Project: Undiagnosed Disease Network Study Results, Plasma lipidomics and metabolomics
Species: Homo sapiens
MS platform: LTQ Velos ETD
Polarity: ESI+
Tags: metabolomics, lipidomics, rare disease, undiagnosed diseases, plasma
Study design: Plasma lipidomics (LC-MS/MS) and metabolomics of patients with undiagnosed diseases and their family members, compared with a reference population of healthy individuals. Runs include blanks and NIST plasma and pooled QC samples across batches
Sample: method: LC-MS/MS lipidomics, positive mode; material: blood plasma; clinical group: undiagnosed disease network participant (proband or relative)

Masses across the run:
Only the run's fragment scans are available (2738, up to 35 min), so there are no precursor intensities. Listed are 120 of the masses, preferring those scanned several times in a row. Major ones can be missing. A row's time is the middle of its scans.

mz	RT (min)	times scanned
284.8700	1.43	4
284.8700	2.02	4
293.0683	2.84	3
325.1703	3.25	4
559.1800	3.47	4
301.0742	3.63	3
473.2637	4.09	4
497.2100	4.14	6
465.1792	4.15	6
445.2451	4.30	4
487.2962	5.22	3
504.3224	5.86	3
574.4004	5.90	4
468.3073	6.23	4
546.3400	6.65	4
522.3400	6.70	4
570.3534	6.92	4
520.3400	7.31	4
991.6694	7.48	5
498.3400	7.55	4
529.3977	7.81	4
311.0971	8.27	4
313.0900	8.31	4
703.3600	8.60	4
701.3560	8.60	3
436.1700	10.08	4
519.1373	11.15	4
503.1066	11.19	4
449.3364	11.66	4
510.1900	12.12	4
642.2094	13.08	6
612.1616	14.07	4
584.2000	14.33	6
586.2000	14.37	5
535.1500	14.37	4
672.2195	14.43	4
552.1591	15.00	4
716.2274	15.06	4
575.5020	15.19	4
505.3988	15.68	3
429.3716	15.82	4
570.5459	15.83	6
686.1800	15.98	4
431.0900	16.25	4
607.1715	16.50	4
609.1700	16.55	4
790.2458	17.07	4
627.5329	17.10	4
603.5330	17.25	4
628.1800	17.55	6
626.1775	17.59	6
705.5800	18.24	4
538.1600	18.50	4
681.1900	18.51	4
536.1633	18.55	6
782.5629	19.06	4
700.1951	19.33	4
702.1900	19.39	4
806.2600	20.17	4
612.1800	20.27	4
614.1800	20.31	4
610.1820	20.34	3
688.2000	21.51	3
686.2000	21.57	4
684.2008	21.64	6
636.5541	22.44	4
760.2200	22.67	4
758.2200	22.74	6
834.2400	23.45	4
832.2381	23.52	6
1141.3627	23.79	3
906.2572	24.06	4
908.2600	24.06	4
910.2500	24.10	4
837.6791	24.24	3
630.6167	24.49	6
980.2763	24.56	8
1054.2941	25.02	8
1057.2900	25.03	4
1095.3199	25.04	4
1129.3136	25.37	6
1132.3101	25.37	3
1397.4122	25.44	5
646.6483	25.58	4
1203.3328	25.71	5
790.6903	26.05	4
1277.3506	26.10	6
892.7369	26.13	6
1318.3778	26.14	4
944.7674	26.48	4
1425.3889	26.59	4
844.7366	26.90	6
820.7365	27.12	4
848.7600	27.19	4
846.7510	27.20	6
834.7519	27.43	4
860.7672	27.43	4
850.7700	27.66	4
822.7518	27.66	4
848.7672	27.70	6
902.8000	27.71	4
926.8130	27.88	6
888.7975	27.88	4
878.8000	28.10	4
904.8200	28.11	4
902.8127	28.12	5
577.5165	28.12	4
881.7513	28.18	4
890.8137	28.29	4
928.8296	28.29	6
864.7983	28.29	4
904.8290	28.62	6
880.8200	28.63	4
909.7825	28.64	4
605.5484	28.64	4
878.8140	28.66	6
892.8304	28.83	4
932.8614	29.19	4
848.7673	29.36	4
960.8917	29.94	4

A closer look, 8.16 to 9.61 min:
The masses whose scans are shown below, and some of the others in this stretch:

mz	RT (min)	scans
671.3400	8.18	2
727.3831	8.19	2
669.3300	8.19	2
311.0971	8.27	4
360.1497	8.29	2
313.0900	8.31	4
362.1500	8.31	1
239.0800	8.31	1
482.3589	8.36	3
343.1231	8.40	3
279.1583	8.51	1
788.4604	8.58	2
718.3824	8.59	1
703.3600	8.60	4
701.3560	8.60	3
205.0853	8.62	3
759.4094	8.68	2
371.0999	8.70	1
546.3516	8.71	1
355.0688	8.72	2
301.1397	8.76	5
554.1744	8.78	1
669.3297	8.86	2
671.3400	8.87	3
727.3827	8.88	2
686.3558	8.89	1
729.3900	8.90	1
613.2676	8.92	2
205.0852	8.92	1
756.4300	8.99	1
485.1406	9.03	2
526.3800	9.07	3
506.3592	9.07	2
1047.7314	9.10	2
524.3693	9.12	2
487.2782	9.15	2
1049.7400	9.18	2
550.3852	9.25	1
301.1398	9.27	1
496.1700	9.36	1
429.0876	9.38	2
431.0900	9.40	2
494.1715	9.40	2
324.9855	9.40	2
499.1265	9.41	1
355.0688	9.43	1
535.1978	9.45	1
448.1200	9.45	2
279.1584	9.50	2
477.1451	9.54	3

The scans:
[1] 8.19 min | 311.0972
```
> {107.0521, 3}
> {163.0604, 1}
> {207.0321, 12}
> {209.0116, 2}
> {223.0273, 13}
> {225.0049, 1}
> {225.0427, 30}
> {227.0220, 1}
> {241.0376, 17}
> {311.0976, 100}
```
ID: Reads as siloxane background ion.

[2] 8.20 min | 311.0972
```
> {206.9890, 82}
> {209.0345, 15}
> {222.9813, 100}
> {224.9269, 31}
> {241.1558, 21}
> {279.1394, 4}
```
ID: Reads as siloxane background ion. This scan alone may not settle the call.

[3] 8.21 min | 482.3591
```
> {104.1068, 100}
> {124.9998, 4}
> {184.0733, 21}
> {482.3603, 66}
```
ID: Probably LPC O-16:0, C24H52NO6P, as [M+H]+.
Peak formulas, by exact mass:
104.1068: C5H14NO+
184.0733: C5H15NO4P+
482.3603: C24H53NO6P+ (precursor)

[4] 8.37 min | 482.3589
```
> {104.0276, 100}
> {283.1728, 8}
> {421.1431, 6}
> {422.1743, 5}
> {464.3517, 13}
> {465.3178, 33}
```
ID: The ion is C24H53NO6P+. This scan alone may not settle the call. Some main peaks are unassigned, so the spectrum may be mixed.

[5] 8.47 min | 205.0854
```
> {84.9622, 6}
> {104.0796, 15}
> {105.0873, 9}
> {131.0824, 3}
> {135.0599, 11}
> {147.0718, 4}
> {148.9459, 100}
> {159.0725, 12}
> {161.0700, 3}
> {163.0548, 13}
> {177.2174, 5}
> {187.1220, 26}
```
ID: Tentative composition C12H13O3+. This scan alone may not settle the call. Some main peaks are unassigned, so the spectrum may be mixed.

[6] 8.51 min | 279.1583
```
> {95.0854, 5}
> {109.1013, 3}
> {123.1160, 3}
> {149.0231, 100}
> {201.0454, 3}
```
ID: [M+H]+ of C16H22O4; a weak lead is Dibutyl phthalate, CCCCOC(=O)c1ccccc1C(=O)OCCCC or something close to it. Likely class: Benzene and substituted derivatives.
Peak formulas, by exact mass:
95.0854: C7H11+
149.0231: C8H5O3+

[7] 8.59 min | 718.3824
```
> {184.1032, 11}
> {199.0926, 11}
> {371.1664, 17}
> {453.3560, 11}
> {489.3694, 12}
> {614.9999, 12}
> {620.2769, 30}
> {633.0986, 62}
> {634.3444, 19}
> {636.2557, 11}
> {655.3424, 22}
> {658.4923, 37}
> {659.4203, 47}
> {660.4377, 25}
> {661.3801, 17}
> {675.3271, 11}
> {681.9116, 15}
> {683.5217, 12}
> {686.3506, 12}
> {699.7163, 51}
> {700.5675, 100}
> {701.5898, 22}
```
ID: Tentative composition C35H62NO10P2+. This ion alone may not settle the call. Some main peaks are unassigned, so the spectrum may be mixed.

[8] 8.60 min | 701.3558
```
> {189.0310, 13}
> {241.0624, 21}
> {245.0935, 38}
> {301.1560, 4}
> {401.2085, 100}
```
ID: Tentative composition C35H59O10P2+.
Peak formulas, by exact mass:
189.0310: C7H10O4P+
241.0624: C11H14O4P+
245.0935: C11H18O4P+
401.2085: C20H34O6P+

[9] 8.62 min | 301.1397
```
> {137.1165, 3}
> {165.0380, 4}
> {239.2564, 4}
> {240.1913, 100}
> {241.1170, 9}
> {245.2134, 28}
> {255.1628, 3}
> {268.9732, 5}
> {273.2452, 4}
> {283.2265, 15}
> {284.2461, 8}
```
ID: The ion is C16H22NaO4+. This ion alone may not settle the call.

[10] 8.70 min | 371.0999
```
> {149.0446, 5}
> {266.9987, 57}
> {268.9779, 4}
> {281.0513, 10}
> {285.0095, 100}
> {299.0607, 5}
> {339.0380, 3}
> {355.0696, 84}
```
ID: Reads as siloxane background ion. This scan alone may not settle the call.

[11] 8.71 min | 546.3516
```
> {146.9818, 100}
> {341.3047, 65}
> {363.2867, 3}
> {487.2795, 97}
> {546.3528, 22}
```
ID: Probably LPC 18:0, C26H54NO7P, as [M+Na]+.
Peak formulas, by exact mass:
146.9818: C2H5NaO4P+
341.3047: C21H41O3+
487.2795: C23H45NaO7P+
546.3528: C26H54NNaO7P+ (precursor)

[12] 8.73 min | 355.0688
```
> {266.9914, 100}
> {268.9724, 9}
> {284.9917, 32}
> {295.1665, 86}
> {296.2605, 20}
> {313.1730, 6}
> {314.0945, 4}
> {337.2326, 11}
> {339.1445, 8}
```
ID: Reads as siloxane background ion. This scan alone may not settle the call.

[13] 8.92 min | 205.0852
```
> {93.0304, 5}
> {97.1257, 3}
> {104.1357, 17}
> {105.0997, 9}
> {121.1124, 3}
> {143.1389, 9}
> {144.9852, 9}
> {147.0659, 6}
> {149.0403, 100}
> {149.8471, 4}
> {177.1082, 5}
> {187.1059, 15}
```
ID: Tentative composition C12H13O3+. This scan alone may not settle the call. Some main peaks are unassigned, so the spectrum may be mixed.

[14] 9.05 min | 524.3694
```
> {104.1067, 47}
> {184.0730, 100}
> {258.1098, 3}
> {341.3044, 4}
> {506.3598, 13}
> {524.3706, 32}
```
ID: Fragments are those of a lysophosphatidylcholine. Mass fits LPC 18:0, C26H54NO7P, as [M+H]+.
Peak formulas, by exact mass:
104.1067: C5H14NO+
184.0730: C5H15NO4P+
506.3598: C26H53NO6P+
524.3706: C26H55NO7P+ (precursor)

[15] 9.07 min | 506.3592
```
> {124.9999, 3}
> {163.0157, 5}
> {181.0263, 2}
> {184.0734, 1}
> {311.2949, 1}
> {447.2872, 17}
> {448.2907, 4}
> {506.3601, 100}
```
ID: LPC O-18:2, C26H52NO6P, [M+H]+ (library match). (ether lysophosphatidylcholine).
Peak formulas, by exact mass:
124.9999: C2H6O4P+
163.0157: C5H8O4P+
181.0263: C5H10O5P+
184.0734: C5H15NO4P+
447.2872: C23H44O6P+
506.3601: C26H53NO6P+ (precursor)

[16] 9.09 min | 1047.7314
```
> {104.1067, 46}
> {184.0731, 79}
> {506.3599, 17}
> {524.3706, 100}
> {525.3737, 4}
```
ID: Comes out with scan 14, and together they fit one molecule, C26H54NO7P, as [M+H]+ there and [2M+H]+ here. That would make the ion C52H109N2O14P2+.
Peak formulas, by exact mass:
104.1067: C5H14NO+
184.0731: C5H15NO4P+

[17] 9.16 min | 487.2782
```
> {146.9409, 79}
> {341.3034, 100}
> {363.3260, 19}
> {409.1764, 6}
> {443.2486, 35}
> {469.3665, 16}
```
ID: Tentative composition C23H45NaO7P+. This scan alone may not settle the call.

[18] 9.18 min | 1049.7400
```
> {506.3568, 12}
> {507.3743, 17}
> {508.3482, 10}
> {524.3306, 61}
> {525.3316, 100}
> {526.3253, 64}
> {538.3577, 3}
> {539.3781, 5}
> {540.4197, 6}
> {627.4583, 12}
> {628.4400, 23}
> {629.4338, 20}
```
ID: Tentative composition C52H109N2O14P2+. What was isolated is the M+2 isotope of that ion.

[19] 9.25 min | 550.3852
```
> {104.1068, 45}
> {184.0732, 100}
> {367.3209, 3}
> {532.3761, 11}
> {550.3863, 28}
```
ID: lysophosphatidylcholine; LPC 20:1; C28H56NO7P; [M+H]+.
Peak formulas, by exact mass:
104.1068: C5H14NO+
184.0732: C5H15NO4P+
532.3761: C28H55NO6P+
550.3863: C28H57NO7P+ (precursor)

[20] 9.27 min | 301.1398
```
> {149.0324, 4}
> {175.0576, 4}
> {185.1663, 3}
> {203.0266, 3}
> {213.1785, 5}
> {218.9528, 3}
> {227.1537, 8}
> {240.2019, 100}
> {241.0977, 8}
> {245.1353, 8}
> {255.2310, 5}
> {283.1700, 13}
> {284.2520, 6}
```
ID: Tentative composition C16H22NaO4+. This scan alone may not settle the call.

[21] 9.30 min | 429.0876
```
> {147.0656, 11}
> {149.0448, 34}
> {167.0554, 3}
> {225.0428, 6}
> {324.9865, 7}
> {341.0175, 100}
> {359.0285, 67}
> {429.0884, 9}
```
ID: Reads as siloxane background ion.

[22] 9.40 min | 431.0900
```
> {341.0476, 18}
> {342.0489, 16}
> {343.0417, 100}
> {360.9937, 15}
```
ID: Reads as inorganic or metal-containing ion. This scan alone may not settle the call.

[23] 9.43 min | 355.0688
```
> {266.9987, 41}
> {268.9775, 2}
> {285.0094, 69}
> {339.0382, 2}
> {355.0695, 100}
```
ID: Reads as siloxane background ion.

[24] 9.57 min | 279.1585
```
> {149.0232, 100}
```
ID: Ion C16H23O4+, likely [M+H]+ of C16H22O4; structure open.
Possible structures for C16H22O4 [M+H]+ (probability):
Diisobutyl phthalate, CC(C)COC(=O)c1ccccc1C(=O)OCC(C)C, p=0.29
Dibutyl phthalate, CCCCOC(=O)c1ccccc1C(=O)OCCCC, p=0.08
Octyl hydrogen phthalate, CCCCCCCCOC(=O)c1ccccc1C(=O)O, p=0.06
other, p=0.57
Peak formulas, by exact mass:
149.0232: C8H5O3+

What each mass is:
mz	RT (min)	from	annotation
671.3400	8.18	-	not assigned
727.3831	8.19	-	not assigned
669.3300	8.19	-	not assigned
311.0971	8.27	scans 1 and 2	probably a siloxane background ion
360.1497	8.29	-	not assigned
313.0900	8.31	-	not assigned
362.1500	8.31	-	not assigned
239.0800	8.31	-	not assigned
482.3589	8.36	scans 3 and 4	likely LPC O-16:0, C24H52NO6P [M+H]+
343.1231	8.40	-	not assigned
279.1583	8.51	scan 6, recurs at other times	tentatively Dibutyl phthalate or an isomer, C16H22O4 [M+H]+, usually a lab contaminant (perhaps background, or a peak's tail)
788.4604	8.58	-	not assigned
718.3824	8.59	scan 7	tentatively C35H62NO10P2+ (the spectrum may be mixed)
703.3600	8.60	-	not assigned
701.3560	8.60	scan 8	tentatively C35H59O10P2+
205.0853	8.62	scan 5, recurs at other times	tentatively C12H13O3+ (the spectrum may be mixed) (perhaps background, or a peak's tail)
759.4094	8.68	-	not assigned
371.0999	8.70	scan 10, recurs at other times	probably a siloxane background ion (perhaps background, or a peak's tail)
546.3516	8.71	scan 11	likely LPC 18:0, C26H54NO7P [M+Na]+
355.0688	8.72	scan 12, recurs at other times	probably a siloxane background ion (perhaps background, or a peak's tail)
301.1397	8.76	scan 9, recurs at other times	probably C16H22NaO4+ (perhaps background, or a peak's tail)
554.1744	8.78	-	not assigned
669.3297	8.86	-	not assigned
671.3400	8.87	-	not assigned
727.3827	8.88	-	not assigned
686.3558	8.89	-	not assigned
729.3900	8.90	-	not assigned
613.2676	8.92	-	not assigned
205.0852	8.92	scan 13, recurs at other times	tentatively C12H13O3+ (the spectrum may be mixed) (perhaps background, or a peak's tail)
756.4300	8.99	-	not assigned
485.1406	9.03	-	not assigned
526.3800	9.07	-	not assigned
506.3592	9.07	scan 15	putatively LPC O-18:2, C26H52NO6P [M+H]+
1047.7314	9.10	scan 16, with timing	probably [2M+H]+ of the molecule that gives 524.3693 (LPC 18:0)
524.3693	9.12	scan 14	LPC 18:0, C26H54NO7P [M+H]+
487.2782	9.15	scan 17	tentatively C23H45NaO7P+
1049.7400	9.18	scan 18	perhaps an isotope peak of C52H109N2O14P2+
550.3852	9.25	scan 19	LPC 20:1, C28H56NO7P [M+H]+
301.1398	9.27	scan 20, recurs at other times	tentatively C16H22NaO4+ (perhaps background, or a peak's tail)
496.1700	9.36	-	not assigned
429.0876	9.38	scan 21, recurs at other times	probably a siloxane background ion (perhaps background, or a peak's tail)
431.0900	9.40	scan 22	probably an inorganic or metal-containing ion
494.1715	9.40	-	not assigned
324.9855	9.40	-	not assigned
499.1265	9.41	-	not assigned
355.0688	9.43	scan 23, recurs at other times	probably a siloxane background ion (perhaps background, or a peak's tail)
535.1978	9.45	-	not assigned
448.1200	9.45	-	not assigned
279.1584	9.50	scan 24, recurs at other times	probably C16H22O4 [M+H]+ (perhaps background, or a peak's tail)
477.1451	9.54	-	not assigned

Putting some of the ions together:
- At 9.12 min, 2 masses probably come from one molecule, LPC 18:0 (C26H54NO7P): 524.3693 [M+H]+ and 1047.7314 [2M+H]+.